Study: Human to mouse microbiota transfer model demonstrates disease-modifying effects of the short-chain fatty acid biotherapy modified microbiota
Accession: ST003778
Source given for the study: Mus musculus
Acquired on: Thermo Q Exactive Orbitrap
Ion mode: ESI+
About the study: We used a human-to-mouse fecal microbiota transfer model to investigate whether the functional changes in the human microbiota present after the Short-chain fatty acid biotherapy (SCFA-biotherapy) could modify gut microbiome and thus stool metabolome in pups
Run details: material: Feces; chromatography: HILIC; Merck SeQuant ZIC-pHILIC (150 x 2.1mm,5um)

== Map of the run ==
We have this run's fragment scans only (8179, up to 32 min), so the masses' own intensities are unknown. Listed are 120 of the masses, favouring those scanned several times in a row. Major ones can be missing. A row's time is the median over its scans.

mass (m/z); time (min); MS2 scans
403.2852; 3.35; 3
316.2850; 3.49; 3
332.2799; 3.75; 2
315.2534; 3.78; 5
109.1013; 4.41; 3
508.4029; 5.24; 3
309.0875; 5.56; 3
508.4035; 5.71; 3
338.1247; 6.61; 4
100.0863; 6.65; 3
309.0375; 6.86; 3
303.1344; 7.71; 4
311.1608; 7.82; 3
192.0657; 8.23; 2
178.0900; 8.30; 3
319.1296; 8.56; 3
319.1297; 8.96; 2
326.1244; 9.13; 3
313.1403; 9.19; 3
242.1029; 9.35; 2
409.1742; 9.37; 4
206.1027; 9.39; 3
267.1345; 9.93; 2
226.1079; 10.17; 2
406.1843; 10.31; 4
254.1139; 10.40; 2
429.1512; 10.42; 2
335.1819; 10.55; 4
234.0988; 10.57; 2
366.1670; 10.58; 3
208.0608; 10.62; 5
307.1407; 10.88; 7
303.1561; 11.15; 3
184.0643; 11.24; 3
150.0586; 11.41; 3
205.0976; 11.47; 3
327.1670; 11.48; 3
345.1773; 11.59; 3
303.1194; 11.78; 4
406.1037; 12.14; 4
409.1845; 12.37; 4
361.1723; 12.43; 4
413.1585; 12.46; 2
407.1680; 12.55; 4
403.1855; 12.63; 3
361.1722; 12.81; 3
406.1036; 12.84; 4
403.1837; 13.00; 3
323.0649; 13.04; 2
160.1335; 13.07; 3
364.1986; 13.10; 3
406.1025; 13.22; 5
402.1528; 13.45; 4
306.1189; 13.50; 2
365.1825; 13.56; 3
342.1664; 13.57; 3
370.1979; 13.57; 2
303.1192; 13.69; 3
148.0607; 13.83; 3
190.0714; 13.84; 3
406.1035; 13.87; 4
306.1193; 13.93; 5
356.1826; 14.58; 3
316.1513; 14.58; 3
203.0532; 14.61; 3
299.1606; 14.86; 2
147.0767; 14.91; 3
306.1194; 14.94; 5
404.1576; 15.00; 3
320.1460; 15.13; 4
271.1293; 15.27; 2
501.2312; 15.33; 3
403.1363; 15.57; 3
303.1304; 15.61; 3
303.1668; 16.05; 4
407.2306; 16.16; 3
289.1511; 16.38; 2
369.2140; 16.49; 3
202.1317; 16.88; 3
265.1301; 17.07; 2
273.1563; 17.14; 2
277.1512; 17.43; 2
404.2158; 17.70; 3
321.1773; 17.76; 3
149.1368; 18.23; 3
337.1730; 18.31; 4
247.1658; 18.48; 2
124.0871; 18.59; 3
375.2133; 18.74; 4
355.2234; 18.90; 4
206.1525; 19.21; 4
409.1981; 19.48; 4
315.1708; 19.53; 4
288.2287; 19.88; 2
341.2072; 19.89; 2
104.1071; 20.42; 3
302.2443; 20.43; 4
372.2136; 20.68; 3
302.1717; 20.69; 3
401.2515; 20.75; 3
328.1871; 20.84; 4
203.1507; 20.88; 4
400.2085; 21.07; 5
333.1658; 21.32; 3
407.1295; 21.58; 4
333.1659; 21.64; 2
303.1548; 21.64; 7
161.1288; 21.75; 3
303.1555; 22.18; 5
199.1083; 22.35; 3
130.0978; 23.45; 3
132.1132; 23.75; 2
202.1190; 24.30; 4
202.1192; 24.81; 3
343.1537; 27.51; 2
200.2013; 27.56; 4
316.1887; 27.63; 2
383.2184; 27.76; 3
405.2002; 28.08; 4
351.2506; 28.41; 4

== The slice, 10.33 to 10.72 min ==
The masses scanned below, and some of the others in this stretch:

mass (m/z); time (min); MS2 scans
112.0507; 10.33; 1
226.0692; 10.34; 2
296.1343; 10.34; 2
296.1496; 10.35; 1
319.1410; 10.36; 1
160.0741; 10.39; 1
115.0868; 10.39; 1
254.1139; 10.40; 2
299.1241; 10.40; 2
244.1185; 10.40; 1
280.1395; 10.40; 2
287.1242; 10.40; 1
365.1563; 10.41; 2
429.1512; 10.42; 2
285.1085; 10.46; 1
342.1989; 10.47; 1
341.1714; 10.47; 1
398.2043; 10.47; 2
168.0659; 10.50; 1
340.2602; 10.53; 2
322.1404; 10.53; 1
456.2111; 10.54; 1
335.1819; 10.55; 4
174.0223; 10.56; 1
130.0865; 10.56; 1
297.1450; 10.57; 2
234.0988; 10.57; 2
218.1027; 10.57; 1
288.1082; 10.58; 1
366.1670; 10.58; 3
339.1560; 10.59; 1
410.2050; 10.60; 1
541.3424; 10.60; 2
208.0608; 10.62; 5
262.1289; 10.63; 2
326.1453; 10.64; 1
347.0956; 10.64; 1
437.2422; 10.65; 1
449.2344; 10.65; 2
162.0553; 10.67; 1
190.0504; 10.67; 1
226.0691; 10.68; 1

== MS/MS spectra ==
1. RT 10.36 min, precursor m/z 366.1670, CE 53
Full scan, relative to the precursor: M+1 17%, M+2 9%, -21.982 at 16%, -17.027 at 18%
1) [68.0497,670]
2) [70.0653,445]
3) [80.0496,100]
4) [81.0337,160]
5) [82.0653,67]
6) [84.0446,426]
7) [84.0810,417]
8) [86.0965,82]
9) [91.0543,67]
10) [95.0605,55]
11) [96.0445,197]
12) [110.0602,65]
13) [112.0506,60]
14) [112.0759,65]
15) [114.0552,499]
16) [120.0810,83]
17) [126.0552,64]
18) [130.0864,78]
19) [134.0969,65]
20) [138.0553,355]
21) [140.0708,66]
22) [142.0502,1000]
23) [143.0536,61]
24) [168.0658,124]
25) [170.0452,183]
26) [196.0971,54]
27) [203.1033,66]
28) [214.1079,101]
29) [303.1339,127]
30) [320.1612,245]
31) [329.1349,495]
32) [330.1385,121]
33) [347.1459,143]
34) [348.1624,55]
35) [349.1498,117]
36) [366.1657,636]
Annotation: Precursor loses CH2O2 to 320.1612. Candidate ion formulas, none certain: C17H24N3O6+ 0.73. The first would be C17H23N3O6 as [M+H]+. Assuming C17H24N3O6+: assigned product ions: 320.1612 C16H22N3O4+, 303.1339 C16H19N2O4+, 214.1079 C10H16NO4+, 203.1033 C8H15N2O4+, 196.0971 C10H14NO3+, 170.0452 C7H8NO4+, 168.0658 C8H10NO3+, 142.0502 C6H8NO3+, 140.0708 C7H10NO2+, 138.0553 C7H8NO2+, 134.0969 C9H12N+, 130.0864 C6H12NO2+, 126.0552 C6H8NO2+, 120.0810 C8H10N+, 114.0552 C5H8NO2+, 112.0759 C6H10NO+, 112.0506 C4H6N3O+, 110.0602 C6H8NO+, 96.0445 C5H6NO+, 95.0605 C5H7N2+, 91.0543 C7H7+, 86.0965 C5H12N+, 84.0810 C5H10N+, 84.0446 C4H6NO+, 82.0653 C5H8N+, 81.0337 C5H5O+, 80.0496 C5H6N+, 70.0653 C4H8N+, 68.0497 C4H6N+.

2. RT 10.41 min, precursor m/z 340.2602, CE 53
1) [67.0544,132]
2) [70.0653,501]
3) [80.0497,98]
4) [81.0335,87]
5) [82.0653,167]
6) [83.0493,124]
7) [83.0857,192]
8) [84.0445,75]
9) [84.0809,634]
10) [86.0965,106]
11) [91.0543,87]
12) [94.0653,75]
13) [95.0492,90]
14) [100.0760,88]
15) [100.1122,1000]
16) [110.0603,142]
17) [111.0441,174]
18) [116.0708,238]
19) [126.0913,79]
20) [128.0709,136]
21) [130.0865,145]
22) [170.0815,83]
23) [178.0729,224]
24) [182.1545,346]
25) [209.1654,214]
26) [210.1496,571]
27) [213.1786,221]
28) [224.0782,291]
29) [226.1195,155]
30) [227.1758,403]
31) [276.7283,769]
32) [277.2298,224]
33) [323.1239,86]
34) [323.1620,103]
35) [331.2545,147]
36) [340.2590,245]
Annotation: Low-mass fragments fit 170.0815 C8H12NO3+, 130.0865 C6H12NO2+, 128.0709 C6H10NO2+, 126.0913 C7H12NO+, 116.0708 C5H10NO2+, 111.0441 C6H7O2+, 110.0603 C6H8NO+, 100.1122 C6H14N+, 100.0760 C5H10NO+, 95.0492 C6H7O+, 94.0653 C6H8N+, 91.0543 C7H7+, 86.0965 C5H12N+, 84.0809 C5H10N+, 84.0445 C4H6NO+, 83.0857 C6H11+, 83.0493 C5H7O+, 82.0653 C5H8N+, 81.0335 C5H5O+, 80.0497 C5H6N+, 70.0653 C4H8N+, 67.0544 C5H7+. Possible markers: 84.0809 (lysine or pipecolate immonium), 70.0653 (proline immonium). The spectrum may be mixed.

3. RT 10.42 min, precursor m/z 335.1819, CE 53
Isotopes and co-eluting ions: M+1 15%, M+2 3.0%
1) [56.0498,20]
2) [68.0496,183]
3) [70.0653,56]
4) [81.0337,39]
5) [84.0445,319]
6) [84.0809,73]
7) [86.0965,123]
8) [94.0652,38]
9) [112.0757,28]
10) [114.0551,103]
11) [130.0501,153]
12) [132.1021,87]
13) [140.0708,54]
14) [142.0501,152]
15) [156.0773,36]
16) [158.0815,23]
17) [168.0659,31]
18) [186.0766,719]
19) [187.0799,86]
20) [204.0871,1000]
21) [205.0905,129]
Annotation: Candidate ion formulas, none certain: C14H27N2O7+ 0.64. The first would be C14H26N2O7 as [M+H]+. Assuming C14H27N2O7+: assigned ions: 204.0871 C8H14NO5+, 186.0766 C8H12NO4+, 142.0501 C6H8NO3+, 140.0708 C7H10NO2+, 132.1021 C6H14NO2+, 130.0501 C5H8NO3+, 114.0551 C5H8NO2+, 86.0965 C5H12N+, 84.0809 C5H10N+, 84.0445 C4H6NO+, 70.0653 C4H8N+, 68.0496 C4H6N+.

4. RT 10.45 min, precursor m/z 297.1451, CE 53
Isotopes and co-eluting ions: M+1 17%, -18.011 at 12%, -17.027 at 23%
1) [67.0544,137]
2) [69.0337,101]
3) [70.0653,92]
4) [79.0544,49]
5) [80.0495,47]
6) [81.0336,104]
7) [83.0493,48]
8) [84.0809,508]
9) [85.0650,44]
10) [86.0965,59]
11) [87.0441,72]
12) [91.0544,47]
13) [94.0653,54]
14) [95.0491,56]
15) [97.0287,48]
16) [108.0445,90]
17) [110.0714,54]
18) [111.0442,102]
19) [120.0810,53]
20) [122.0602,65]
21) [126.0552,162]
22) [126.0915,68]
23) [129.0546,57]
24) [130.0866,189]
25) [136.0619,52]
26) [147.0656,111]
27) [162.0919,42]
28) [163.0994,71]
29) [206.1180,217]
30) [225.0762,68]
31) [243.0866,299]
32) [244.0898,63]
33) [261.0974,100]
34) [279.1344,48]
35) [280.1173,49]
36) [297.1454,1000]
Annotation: Ion formula C14H21N2O5+; adduct and structure open. Estimated probability 0.95.
Peak assignments:
m/z 297.1454 precursor
m/z 279.1344 C14H19N2O4+ (loss of H2O)
m/z 225.0762 C11H13O5+ (loss of C3H8N2)
m/z 206.1180 C12H16NO2+ (loss of C2H5NO3)
m/z 163.0994 C10H13NO+•
m/z 162.0919 C10H12NO+ (loss of C4H9NO4)
m/z 147.0656 C6H11O4+ (loss of C8H10N2O)
m/z 130.0866 C6H12NO2+ (loss of C8H9NO3)
m/z 129.0546 C6H9O3+ (loss of C8H12N2O2)
m/z 126.0915 C7H12NO+ (loss of C7H9NO4)
m/z 126.0552 C6H8NO2+ (loss of C8H13NO3)
m/z 122.0602 C7H8NO+ (loss of C7H13NO4)
m/z 120.0810 C8H10N+ (loss of C6H11NO5)
m/z 111.0442 C6H7O2+ (loss of C8H14N2O3)
m/z 108.0445 C6H6NO+ (loss of C8H15NO4)
m/z 97.0287 C5H5O2+
m/z 95.0491 C6H7O+
m/z 94.0653 C6H8N+
m/z 91.0544 C7H7+
m/z 87.0441 C4H7O2+
m/z 86.0965 C5H12N+
m/z 85.0650 C5H9O+
m/z 84.0809 C5H10N+
m/z 83.0493 C5H7O+
m/z 81.0336 C5H5O+
m/z 80.0495 C5H6N+
m/z 79.0544 C6H7+
m/z 70.0653 C4H8N+
m/z 69.0337 C4H5O+
m/z 67.0544 C5H7+

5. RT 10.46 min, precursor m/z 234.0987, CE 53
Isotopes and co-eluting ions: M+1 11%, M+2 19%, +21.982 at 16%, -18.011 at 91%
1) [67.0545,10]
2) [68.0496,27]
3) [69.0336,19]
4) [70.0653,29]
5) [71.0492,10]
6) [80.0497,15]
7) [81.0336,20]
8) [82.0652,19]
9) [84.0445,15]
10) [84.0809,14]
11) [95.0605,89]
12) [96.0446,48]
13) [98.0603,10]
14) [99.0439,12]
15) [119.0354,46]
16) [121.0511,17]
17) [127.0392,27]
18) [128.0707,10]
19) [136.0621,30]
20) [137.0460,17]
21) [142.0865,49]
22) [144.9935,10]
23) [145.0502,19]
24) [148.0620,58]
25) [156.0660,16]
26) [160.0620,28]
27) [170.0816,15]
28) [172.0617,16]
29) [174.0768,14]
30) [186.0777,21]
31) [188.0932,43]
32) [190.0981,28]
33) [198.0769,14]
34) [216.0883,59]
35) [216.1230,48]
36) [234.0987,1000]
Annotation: Ion C10H12N5O2+, likely [M+H]+ of C10H11N5O2; structure open. Estimated probability 0.96.
Ranked candidates for C10H11N5O2 [M+H]+:
0.50 1-(7H-purin-6-yl)pyrrolidine-3-carboxylic acid, O=C(O)C1CCN(c2ncnc3nc[nH]c23)C1
0.50 something else
Peak assignments:
m/z 234.0987 precursor
m/z 216.0883 C10H10N5O+ (loss of H2O)
m/z 198.0769 C10H8N5+ (loss of 2 H2O)
m/z 188.0932 C9H10N5+ (loss of CH2O2)
m/z 186.0777 C9H8N5+ (loss of CH4O2)
m/z 174.0768 C8H8N5+ (loss of C2H4O2)
m/z 172.0617 C8H6N5+ (loss of C2H6O2)
m/z 160.0620 C7H6N5+ (loss of C3H6O2)
m/z 148.0620 C6H6N5+ (loss of C4H6O2)
m/z 145.0502 C7H5N4+ (loss of C3H7NO2)
m/z 137.0460 C5H5N4O+ (loss of C5H7NO)
m/z 136.0621 C5H6N5+ (loss of C5H6O2)
m/z 128.0707 C6H10NO2+ (loss of C4H2N4)
m/z 121.0511 C5H5N4+ (loss of C5H7NO2)
m/z 119.0354 C5H3N4+ (loss of C5H9NO2)
m/z 99.0439 C5H7O2+ (loss of C5H5N5)
m/z 98.0603 C5H8NO+ (loss of C5H4N4O)
m/z 96.0446 C5H6NO+ (loss of C5H6N4O)
m/z 95.0605 C5H7N2+ (loss of C5H5N3O2)
m/z 84.0445 C4H6NO+ (loss of C6H6N4O)
m/z 82.0652 C5H8N+ (loss of C5H4N4O2)
m/z 81.0336 C5H5O+ (loss of C5H7N5O)
m/z 80.0497 C5H6N+ (loss of C5H6N4O2)
m/z 71.0492 C4H7O+ (loss of C6H5N5O)
m/z 70.0653 C4H8N+ (loss of C6H4N4O2)
m/z 69.0336 C4H5O+ (loss of C6H7N5O)
m/z 68.0496 C4H6N+ (loss of C6H6N4O2)
m/z 67.0545 C5H7+ (loss of C5H5N5O2)

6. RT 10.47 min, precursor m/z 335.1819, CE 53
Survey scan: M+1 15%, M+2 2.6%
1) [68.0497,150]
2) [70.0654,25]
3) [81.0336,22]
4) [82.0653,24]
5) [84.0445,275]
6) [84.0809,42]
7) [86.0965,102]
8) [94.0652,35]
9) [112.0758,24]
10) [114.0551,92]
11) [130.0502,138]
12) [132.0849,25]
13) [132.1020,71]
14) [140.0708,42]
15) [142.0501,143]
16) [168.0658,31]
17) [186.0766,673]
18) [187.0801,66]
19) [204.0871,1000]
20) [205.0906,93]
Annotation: Candidate ion formulas, none certain: C14H27N2O7+ 0.72. The first would be C14H26N2O7 as [M+H]+. Assuming C14H27N2O7+: fragments: 204.0871 C8H14NO5+, 186.0766 C8H12NO4+, 142.0501 C6H8NO3+, 140.0708 C7H10NO2+, 132.1020 C6H14NO2+, 130.0502 C5H8NO3+, 114.0551 C5H8NO2+, 86.0965 C5H12N+, 84.0809 C5H10N+, 84.0445 C4H6NO+, 68.0497 C4H6N+.

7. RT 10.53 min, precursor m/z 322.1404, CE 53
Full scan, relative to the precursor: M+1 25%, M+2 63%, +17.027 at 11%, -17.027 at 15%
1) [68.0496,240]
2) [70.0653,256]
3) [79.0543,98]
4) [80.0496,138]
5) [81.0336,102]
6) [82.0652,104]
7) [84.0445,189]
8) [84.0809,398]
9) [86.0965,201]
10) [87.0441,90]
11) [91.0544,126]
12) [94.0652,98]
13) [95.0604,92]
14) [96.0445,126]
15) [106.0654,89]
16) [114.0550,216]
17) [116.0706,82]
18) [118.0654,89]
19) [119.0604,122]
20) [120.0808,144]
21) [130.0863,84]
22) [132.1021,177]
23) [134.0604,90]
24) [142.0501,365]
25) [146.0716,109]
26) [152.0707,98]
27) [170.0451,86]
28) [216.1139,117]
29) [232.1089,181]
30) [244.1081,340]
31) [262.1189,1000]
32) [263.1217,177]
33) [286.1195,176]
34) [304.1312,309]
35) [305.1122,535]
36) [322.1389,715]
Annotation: Tentative composition C15H20N3O5+. Estimated probability 0.90.
Peak assignments:
m/z 322.1389 precursor
m/z 286.1195 C15H16N3O3+ (loss of 2 H2O)
m/z 262.1189 C13H16N3O3+ (loss of C2H4O2)
m/z 244.1081 C13H14N3O2+ (loss of C2H6O3)
m/z 232.1089 C12H14N3O2+ (loss of C3H6O3)
m/z 216.1139 C12H14N3O+ (loss of C3H6O4)
m/z 170.0451 C7H8NO4+ (loss of C8H12N2O)
m/z 152.0707 C8H10NO2+ (loss of C7H10N2O3)
m/z 146.0716 C8H8N3+ (loss of C7H12O5)
m/z 142.0501 C6H8NO3+ (loss of C9H12N2O2)
m/z 134.0604 C8H8NO+ (loss of C7H12N2O4)
m/z 132.1021 C6H14NO2+ (loss of C9H6N2O3)
m/z 130.0863 C6H12NO2+ (loss of C9H8N2O3)
m/z 120.0808 C8H10N+
m/z 119.0604 C7H7N2+
m/z 118.0654 C8H8N+
m/z 116.0706 C5H10NO2+
m/z 114.0550 C5H8NO2+
m/z 106.0654 C7H8N+
m/z 96.0445 C5H6NO+
m/z 95.0604 C5H7N2+
m/z 94.0652 C6H8N+
m/z 91.0544 C7H7+
m/z 87.0441 C4H7O2+
m/z 86.0965 C5H12N+
m/z 84.0809 C5H10N+
m/z 84.0445 C4H6NO+
m/z 82.0652 C5H8N+
m/z 81.0336 C5H5O+
m/z 80.0496 C5H6N+
m/z 79.0543 C6H7+
m/z 70.0653 C4H8N+
m/z 68.0496 C4H6N+

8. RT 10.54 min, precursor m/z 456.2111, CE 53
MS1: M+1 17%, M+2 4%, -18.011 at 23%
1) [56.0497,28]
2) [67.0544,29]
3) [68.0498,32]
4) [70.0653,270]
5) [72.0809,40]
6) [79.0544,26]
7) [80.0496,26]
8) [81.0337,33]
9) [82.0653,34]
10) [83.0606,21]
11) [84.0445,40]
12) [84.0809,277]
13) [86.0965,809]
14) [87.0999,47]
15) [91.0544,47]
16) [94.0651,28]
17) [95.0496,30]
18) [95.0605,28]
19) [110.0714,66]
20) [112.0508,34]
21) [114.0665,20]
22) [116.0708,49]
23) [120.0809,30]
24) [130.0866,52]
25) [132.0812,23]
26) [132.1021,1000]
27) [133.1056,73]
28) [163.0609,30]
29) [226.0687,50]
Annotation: Low-mass fragments fit 132.1021 C6H14NO2+, 130.0866 C6H12NO2+, 110.0714 C5H8N3+, 86.0965 C5H12N+, 84.0809 C5H10N+, 70.0653 C4H8N+. Possible markers: 86.0965 (leucine or isoleucine immonium), 84.0809 (lysine or pipecolate immonium), 70.0653 (proline immonium). Candidate ion formulas, none certain: C22H31N3NaO6+ 0.18.

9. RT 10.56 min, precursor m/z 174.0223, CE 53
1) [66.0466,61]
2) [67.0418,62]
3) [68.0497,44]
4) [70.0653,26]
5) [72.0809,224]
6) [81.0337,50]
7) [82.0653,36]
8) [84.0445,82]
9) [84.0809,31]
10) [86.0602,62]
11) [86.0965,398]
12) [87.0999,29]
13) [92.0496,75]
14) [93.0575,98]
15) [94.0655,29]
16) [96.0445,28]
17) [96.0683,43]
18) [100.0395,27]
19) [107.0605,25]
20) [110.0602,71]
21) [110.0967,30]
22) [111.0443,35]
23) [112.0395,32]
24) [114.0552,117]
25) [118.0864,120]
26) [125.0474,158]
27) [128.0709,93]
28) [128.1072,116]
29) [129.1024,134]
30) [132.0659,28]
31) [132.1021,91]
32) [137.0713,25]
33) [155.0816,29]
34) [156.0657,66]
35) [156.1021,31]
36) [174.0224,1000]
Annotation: Tentative composition C6H8NO3S+. The call may need more than this one scan. The spectrum may be mixed.

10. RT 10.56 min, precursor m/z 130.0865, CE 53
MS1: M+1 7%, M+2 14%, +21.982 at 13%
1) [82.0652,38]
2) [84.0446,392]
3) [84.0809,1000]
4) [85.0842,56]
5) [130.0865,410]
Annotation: Ion formula C6H12NO2+; adduct and structure open. Estimated probability 1.00. Likely class: Carboxylic acids and derivatives.
Peak assignments:
m/z 130.0865 precursor
m/z 84.0809 C5H10N+ (loss of CH2O2)
m/z 84.0446 C4H6NO+ (loss of C2H6O)

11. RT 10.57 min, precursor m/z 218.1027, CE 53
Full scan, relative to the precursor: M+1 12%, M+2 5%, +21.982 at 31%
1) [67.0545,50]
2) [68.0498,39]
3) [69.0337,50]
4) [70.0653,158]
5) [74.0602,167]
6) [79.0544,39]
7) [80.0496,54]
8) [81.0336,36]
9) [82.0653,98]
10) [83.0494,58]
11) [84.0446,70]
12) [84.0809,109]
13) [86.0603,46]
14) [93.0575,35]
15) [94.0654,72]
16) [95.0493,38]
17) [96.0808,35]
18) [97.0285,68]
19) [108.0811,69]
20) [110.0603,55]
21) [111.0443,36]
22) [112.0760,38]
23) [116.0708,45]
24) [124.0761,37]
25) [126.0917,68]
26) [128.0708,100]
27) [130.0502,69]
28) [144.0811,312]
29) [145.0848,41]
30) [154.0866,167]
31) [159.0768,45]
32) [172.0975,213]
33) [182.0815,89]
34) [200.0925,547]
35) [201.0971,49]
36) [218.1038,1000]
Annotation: Ion formula C9H16NO5+; adduct and structure open. Estimated probability 0.99.
Peak assignments:
m/z 218.1038 precursor
m/z 200.0925 C9H14NO4+ (loss of H2O)
m/z 182.0815 C9H12NO3+ (loss of 2 H2O)
m/z 172.0975 C8H14NO3+ (loss of CH2O2)
m/z 154.0866 C8H12NO2+ (loss of CH2O2 + H2O)
m/z 130.0502 C5H8NO3+ (loss of C4H8O2)
m/z 128.0708 C6H10NO2+ (loss of C3H6O3)
m/z 126.0917 C7H12NO+ (loss of C2H4O4)
m/z 124.0761 C7H10NO+ (loss of C2H6O4)
m/z 116.0708 C5H10NO2+ (loss of C4H6O3)
m/z 112.0760 C6H10NO+ (loss of C3H6O4)
m/z 111.0443 C6H7O2+ (loss of C3H9NO3)
m/z 110.0603 C6H8NO+ (loss of C3H8O4)
m/z 108.0811 C7H10N+ (loss of C2H6O5)
m/z 97.0285 C5H5O2+ (loss of C4H11NO3)
m/z 96.0808 C6H10N+ (loss of C3H6O5)
m/z 95.0493 C6H7O+ (loss of C3H9NO4)
m/z 94.0654 C6H8N+ (loss of C3H8O5)
m/z 86.0603 C4H8NO+ (loss of C5H8O4)
m/z 84.0809 C5H10N+ (loss of C4H6O5)
m/z 84.0446 C4H6NO+ (loss of C5H10O4)
m/z 83.0494 C5H7O+ (loss of C4H9NO4)
m/z 82.0653 C5H8N+ (loss of C4H8O5)
m/z 81.0336 C5H5O+ (loss of C4H11NO4)
m/z 80.0496 C5H6N+ (loss of C4H10O5)
m/z 79.0544 C6H7+ (loss of C3H9NO5)
m/z 74.0602 C3H8NO+ (loss of C6H8O4)
m/z 70.0653 C4H8N+ (loss of C5H8O5)
m/z 69.0337 C4H5O+ (loss of C5H11NO4)
m/z 68.0498 C4H6N+ (loss of C5H10O5)
m/z 67.0545 C5H7+ (loss of C4H9NO5)

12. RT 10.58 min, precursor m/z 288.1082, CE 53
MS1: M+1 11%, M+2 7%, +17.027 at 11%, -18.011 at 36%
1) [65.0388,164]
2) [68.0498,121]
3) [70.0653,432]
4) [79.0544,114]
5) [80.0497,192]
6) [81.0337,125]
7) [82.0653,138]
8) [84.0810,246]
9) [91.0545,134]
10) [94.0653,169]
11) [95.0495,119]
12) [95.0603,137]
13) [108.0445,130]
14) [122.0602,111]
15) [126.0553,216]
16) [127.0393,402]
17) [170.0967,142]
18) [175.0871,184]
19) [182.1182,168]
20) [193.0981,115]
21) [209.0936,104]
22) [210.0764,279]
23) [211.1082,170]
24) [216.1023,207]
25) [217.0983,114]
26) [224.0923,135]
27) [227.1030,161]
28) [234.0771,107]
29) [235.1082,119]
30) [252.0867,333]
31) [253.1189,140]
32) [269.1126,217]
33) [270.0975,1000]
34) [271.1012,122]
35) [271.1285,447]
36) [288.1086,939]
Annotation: Tentative composition C12H18NO7+. The call may need more than this one scan. Estimated probability 0.63.
Peak assignments:
m/z 288.1086 precursor
m/z 270.0975 C12H16NO6+ (loss of H2O)
m/z 252.0867 C12H14NO5+ (loss of 2 H2O)
m/z 234.0771 C12H12NO4+ (loss of 3 H2O)
m/z 224.0923 C11H14NO4+ (loss of CH2O2 + H2O)
m/z 210.0764 C10H12NO4+ (loss of C2H6O3)
m/z 182.1182 C10H16NO2+ (loss of C2H2O5)
m/z 127.0393 C6H7O3+ (loss of C6H11NO4)
m/z 95.0495 C6H7O+ (loss of C6H11NO6)
m/z 91.0545 C7H7+ (loss of C5H11NO7)
m/z 81.0337 C5H5O+
m/z 79.0544 C6H7+
m/z 65.0388 C5H5+

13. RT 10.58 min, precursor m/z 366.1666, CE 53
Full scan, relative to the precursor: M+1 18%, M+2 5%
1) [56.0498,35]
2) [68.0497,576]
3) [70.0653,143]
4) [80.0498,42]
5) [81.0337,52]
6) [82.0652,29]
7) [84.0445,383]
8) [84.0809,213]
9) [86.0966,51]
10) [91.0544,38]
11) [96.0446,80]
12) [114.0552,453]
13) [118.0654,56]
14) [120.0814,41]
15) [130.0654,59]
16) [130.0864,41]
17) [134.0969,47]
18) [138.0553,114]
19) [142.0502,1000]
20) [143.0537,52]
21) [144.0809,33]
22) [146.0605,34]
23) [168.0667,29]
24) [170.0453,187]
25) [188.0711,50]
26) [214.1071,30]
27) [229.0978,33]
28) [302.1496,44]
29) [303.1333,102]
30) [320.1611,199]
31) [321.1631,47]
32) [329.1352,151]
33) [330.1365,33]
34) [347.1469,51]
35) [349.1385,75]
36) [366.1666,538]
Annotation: Tentative composition C17H24N3O6+. The call may need more than this one scan. Estimated probability 0.61.
Peak assignments:
m/z 366.1666 precursor
m/z 320.1611 C16H22N3O4+ (loss of CH2O2)
m/z 302.1496 C16H20N3O3+ (loss of CH2O2 + H2O)
m/z 188.0711 C11H10NO2+ (loss of C6H14N2O4)
m/z 170.0453 C7H8NO4+ (loss of C10H16N2O2)
m/z 142.0502 C6H8NO3+
m/z 138.0553 C7H8NO2+
m/z 134.0969 C9H12N+
m/z 130.0864 C6H12NO2+
m/z 130.0654 C9H8N+
m/z 120.0814 C8H10N+
m/z 118.0654 C8H8N+
m/z 114.0552 C5H8NO2+
m/z 96.0446 C5H6NO+
m/z 86.0966 C5H12N+
m/z 84.0809 C5H10N+
m/z 84.0445 C4H6NO+
m/z 81.0337 C5H5O+
m/z 80.0498 C5H6N+
m/z 70.0653 C4H8N+
m/z 68.0497 C4H6N+

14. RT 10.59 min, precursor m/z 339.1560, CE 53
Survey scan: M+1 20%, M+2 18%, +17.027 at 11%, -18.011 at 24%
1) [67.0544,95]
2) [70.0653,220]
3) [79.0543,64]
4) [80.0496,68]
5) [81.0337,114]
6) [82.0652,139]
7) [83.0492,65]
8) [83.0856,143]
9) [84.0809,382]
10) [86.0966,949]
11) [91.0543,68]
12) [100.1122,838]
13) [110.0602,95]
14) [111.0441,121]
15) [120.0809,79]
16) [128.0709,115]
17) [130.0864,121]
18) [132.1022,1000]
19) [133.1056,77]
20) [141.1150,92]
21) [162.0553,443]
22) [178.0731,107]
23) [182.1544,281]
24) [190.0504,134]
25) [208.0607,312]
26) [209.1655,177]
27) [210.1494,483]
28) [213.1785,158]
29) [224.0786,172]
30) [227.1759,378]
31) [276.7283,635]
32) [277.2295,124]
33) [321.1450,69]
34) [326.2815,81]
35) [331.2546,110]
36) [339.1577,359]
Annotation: C16H23N2O6+ fits the precursor's mass; [M+H]+ of C16H22N2O6. Structure not assigned.
Peak assignments:
m/z 339.1577 precursor
m/z 321.1450 C16H21N2O5+ (loss of H2O)
m/z 224.0786 C10H12N2O4+•
m/z 210.1494 C12H20NO2+ (loss of C4H3NO4)
m/z 209.1655 C12H21N2O+ (loss of C4H2O5)
m/z 208.0607 C10H10NO4+ (loss of C6H13NO2)
m/z 190.0504 C10H8NO3+ (loss of C6H15NO3)
m/z 182.1544 C11H20NO+ (loss of C5H3NO5)
m/z 178.0731 C9H10N2O2+•
m/z 162.0553 C9H8NO2+ (loss of C7H15NO4)
m/z 132.1022 C6H14NO2+
m/z 130.0864 C6H12NO2+
m/z 128.0709 C6H10NO2+
m/z 120.0809 C8H10N+
m/z 111.0441 C6H7O2+
m/z 110.0602 C6H8NO+
m/z 100.1122 C6H14N+
m/z 91.0543 C7H7+
m/z 86.0966 C5H12N+
m/z 84.0809 C5H10N+
m/z 83.0856 C6H11+
m/z 83.0492 C5H7O+
m/z 82.0652 C5H8N+
m/z 81.0337 C5H5O+
m/z 80.0496 C5H6N+
m/z 79.0543 C6H7+
m/z 70.0653 C4H8N+
m/z 67.0544 C5H7+

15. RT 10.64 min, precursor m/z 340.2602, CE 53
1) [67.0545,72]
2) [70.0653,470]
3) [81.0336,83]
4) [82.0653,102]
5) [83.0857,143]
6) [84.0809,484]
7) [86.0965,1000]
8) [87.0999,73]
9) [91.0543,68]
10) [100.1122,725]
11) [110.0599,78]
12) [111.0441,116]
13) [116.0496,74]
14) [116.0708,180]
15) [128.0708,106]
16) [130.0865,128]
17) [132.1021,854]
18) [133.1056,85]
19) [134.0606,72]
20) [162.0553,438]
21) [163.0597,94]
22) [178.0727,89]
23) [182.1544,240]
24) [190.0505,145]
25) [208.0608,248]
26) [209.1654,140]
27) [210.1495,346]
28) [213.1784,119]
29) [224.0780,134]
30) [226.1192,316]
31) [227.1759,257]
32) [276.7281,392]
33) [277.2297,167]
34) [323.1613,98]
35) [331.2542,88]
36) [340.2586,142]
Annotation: Candidate ion formulas, none certain: C18H34N3O3+ 0.52. The first would be C18H33N3O3 as [M+H]+. Assuming C18H34N3O3+: assigned ions: 227.1759 C12H23N2O2+, 226.1192 C10H16N3O3+, 210.1495 C12H20NO2+, 209.1654 C12H21N2O+, 182.1544 C11H20NO+, 162.0553 C9H8NO2+, 134.0606 C8H8NO+, 132.1021 C6H14NO2+, 130.0865 C6H12NO2+, 128.0708 C6H10NO2+, 116.0708 C5H10NO2+, 116.0496 C8H6N+, 111.0441 C6H7O2+, 110.0599 C6H8NO+, 100.1122 C6H14N+, 91.0543 C7H7+, 86.0965 C5H12N+, 84.0809 C5H10N+, 83.0857 C6H11+, 82.0653 C5H8N+, 81.0336 C5H5O+, 70.0653 C4H8N+, 67.0545 C5H7+. The spectrum may be mixed.

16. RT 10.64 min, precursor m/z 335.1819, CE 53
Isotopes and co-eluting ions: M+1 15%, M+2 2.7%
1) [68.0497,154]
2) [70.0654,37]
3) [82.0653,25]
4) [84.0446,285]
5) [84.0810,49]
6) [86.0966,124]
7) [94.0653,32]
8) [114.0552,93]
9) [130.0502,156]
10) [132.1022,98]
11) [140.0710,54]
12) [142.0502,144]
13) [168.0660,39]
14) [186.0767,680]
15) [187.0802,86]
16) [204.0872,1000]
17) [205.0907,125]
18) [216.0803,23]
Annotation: Candidate ion formulas, none certain: C14H27N2O7+ 0.73. The first would be C14H26N2O7 as [M+H]+. Assuming C14H27N2O7+: fragment formulas: 204.0872 C8H14NO5+, 186.0767 C8H12NO4+, 142.0502 C6H8NO3+, 140.0710 C7H10NO2+, 132.1022 C6H14NO2+, 130.0502 C5H8NO3+, 114.0552 C5H8NO2+, 86.0966 C5H12N+, 84.0810 C5H10N+, 84.0446 C4H6NO+, 68.0497 C4H6N+.

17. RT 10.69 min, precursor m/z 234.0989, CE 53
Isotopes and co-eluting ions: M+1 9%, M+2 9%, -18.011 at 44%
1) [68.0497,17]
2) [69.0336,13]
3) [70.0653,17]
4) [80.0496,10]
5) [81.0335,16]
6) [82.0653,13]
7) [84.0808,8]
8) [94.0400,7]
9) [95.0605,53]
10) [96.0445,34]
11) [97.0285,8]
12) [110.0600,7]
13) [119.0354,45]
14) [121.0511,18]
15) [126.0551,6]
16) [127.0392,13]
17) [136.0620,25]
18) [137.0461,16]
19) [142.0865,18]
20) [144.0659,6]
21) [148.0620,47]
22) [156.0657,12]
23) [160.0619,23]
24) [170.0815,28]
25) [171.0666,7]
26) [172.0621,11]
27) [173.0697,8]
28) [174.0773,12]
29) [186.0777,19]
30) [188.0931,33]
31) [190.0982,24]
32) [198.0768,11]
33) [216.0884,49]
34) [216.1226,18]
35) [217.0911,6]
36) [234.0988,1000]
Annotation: Ion C10H12N5O2+, likely [M+H]+ of C10H11N5O2; structure open. Estimated probability 0.97.
Ranked candidates for C10H11N5O2 [M+H]+:
0.50 1-(7H-purin-6-yl)pyrrolidine-3-carboxylic acid, O=C(O)C1CCN(c2ncnc3nc[nH]c23)C1
0.50 something else
Peak assignments:
m/z 234.0988 precursor
m/z 216.0884 C10H10N5O+ (loss of H2O)
m/z 198.0768 C10H8N5+ (loss of 2 H2O)
m/z 188.0931 C9H10N5+ (loss of CH2O2)
m/z 186.0777 C9H8N5+ (loss of CH4O2)
m/z 174.0773 C8H8N5+ (loss of C2H4O2)
m/z 173.0697 C8H7N5+•
m/z 172.0621 C8H6N5+ (loss of C2H6O2)
m/z 171.0666 C9H7N4+ (loss of CH5NO2)
m/z 160.0619 C7H6N5+ (loss of C3H6O2)
m/z 148.0620 C6H6N5+ (loss of C4H6O2)
m/z 137.0461 C5H5N4O+ (loss of C5H7NO)
m/z 136.0620 C5H6N5+ (loss of C5H6O2)
m/z 126.0551 C6H8NO2+ (loss of C4H4N4)
m/z 121.0511 C5H5N4+ (loss of C5H7NO2)
m/z 119.0354 C5H3N4+ (loss of C5H9NO2)
m/z 110.0600 C6H8NO+ (loss of C4H4N4O)
m/z 97.0285 C5H5O2+ (loss of C5H7N5)
m/z 96.0445 C5H6NO+ (loss of C5H6N4O)
m/z 95.0605 C5H7N2+ (loss of C5H5N3O2)
m/z 94.0400 C4H4N3+ (loss of C6H8N2O2)
m/z 82.0653 C5H8N+ (loss of C5H4N4O2)
m/z 81.0335 C5H5O+ (loss of C5H7N5O)
m/z 80.0496 C5H6N+ (loss of C5H6N4O2)
m/z 70.0653 C4H8N+ (loss of C6H4N4O2)
m/z 69.0336 C4H5O+ (loss of C6H7N5O)
m/z 68.0497 C4H6N+ (loss of C6H6N4O2)

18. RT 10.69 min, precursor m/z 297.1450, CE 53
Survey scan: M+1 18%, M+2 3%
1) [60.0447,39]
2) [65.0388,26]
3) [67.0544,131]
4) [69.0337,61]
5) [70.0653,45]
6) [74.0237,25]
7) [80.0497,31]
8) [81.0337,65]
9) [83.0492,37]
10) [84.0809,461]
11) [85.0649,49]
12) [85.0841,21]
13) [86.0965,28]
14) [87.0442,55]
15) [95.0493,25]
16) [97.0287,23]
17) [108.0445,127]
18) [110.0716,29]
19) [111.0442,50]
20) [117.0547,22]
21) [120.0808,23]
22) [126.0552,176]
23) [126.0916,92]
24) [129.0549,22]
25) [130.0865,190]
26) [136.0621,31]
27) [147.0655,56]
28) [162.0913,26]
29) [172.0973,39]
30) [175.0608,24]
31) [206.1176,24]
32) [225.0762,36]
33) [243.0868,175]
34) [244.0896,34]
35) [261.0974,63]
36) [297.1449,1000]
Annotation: Tentative composition C14H21N2O5+. Estimated probability 0.59.
Peak assignments:
m/z 297.1449 precursor
m/z 225.0762 C11H13O5+ (loss of C3H8N2)
m/z 206.1176 C12H16NO2+ (loss of C2H5NO3)
m/z 175.0608 C7H11O5+ (loss of C7H10N2)
m/z 172.0973 C8H14NO3+ (loss of C6H7NO2)
m/z 162.0913 C10H12NO+ (loss of C4H9NO4)
m/z 147.0655 C6H11O4+ (loss of C8H10N2O)
m/z 130.0865 C6H12NO2+ (loss of C8H9NO3)
m/z 129.0549 C6H9O3+ (loss of C8H12N2O2)
m/z 126.0916 C7H12NO+ (loss of C7H9NO4)
m/z 126.0552 C6H8NO2+ (loss of C8H13NO3)
m/z 120.0808 C8H10N+ (loss of C6H11NO5)
m/z 117.0547 C5H9O3+ (loss of C9H12N2O2)
m/z 111.0442 C6H7O2+ (loss of C8H14N2O3)
m/z 108.0445 C6H6NO+ (loss of C8H15NO4)
m/z 97.0287 C5H5O2+
m/z 95.0493 C6H7O+
m/z 87.0442 C4H7O2+
m/z 86.0965 C5H12N+
m/z 85.0649 C5H9O+
m/z 84.0809 C5H10N+
m/z 83.0492 C5H7O+
m/z 81.0337 C5H5O+
m/z 80.0497 C5H6N+
m/z 74.0237 C2H4NO2+
m/z 70.0653 C4H8N+
m/z 69.0337 C4H5O+
m/z 67.0544 C5H7+
m/z 65.0388 C5H5+
m/z 60.0447 C2H6NO+

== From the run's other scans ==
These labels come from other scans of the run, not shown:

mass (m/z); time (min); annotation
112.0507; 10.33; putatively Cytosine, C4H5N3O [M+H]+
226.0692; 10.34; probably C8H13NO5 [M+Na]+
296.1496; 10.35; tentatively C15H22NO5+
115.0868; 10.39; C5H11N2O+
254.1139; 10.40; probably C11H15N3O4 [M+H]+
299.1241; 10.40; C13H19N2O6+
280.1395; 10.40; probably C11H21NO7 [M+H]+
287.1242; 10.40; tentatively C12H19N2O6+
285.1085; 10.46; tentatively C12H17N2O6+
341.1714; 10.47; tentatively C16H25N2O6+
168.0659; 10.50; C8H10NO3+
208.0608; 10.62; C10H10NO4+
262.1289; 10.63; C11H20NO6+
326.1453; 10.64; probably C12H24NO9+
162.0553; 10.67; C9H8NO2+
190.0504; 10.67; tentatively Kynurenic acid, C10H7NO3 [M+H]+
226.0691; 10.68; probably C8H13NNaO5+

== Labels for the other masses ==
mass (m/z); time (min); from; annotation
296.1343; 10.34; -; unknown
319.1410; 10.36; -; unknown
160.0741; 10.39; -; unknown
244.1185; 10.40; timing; probably [M+H-2H2O]+ of the molecule that gives 280.1395 (C11H21NO7)
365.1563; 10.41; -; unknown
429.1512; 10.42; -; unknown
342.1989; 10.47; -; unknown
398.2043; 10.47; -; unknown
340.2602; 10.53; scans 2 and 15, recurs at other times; unknown (perhaps background, or a peak's tail)
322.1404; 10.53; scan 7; tentatively C15H20N3O5+
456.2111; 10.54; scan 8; unknown
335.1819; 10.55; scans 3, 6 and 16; unknown
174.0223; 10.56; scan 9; tentatively C6H8NO3S+ (the spectrum may be mixed)
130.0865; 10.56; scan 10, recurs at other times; C6H12NO2+ (perhaps background, or a peak's tail)
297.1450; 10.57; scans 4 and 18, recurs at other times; C14H21N2O5+ (perhaps background, or a peak's tail)
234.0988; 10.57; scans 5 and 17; probably C10H11N5O2 [M+H]+
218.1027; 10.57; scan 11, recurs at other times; C9H16NO5+ (perhaps background, or a peak's tail)
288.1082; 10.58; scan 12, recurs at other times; tentatively C12H18NO7+ (perhaps background, or a peak's tail)
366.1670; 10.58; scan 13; tentatively C17H24N3O6+
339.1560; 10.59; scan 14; probably C16H22N2O6 [M+H]+
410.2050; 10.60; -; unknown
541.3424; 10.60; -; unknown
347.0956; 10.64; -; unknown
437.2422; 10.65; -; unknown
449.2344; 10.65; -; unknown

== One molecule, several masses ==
- At 10.40 min, 2 masses probably come from one molecule, C11H21NO7: 280.1395 [M+H]+ and 244.1185 [M+H-2H2O]+.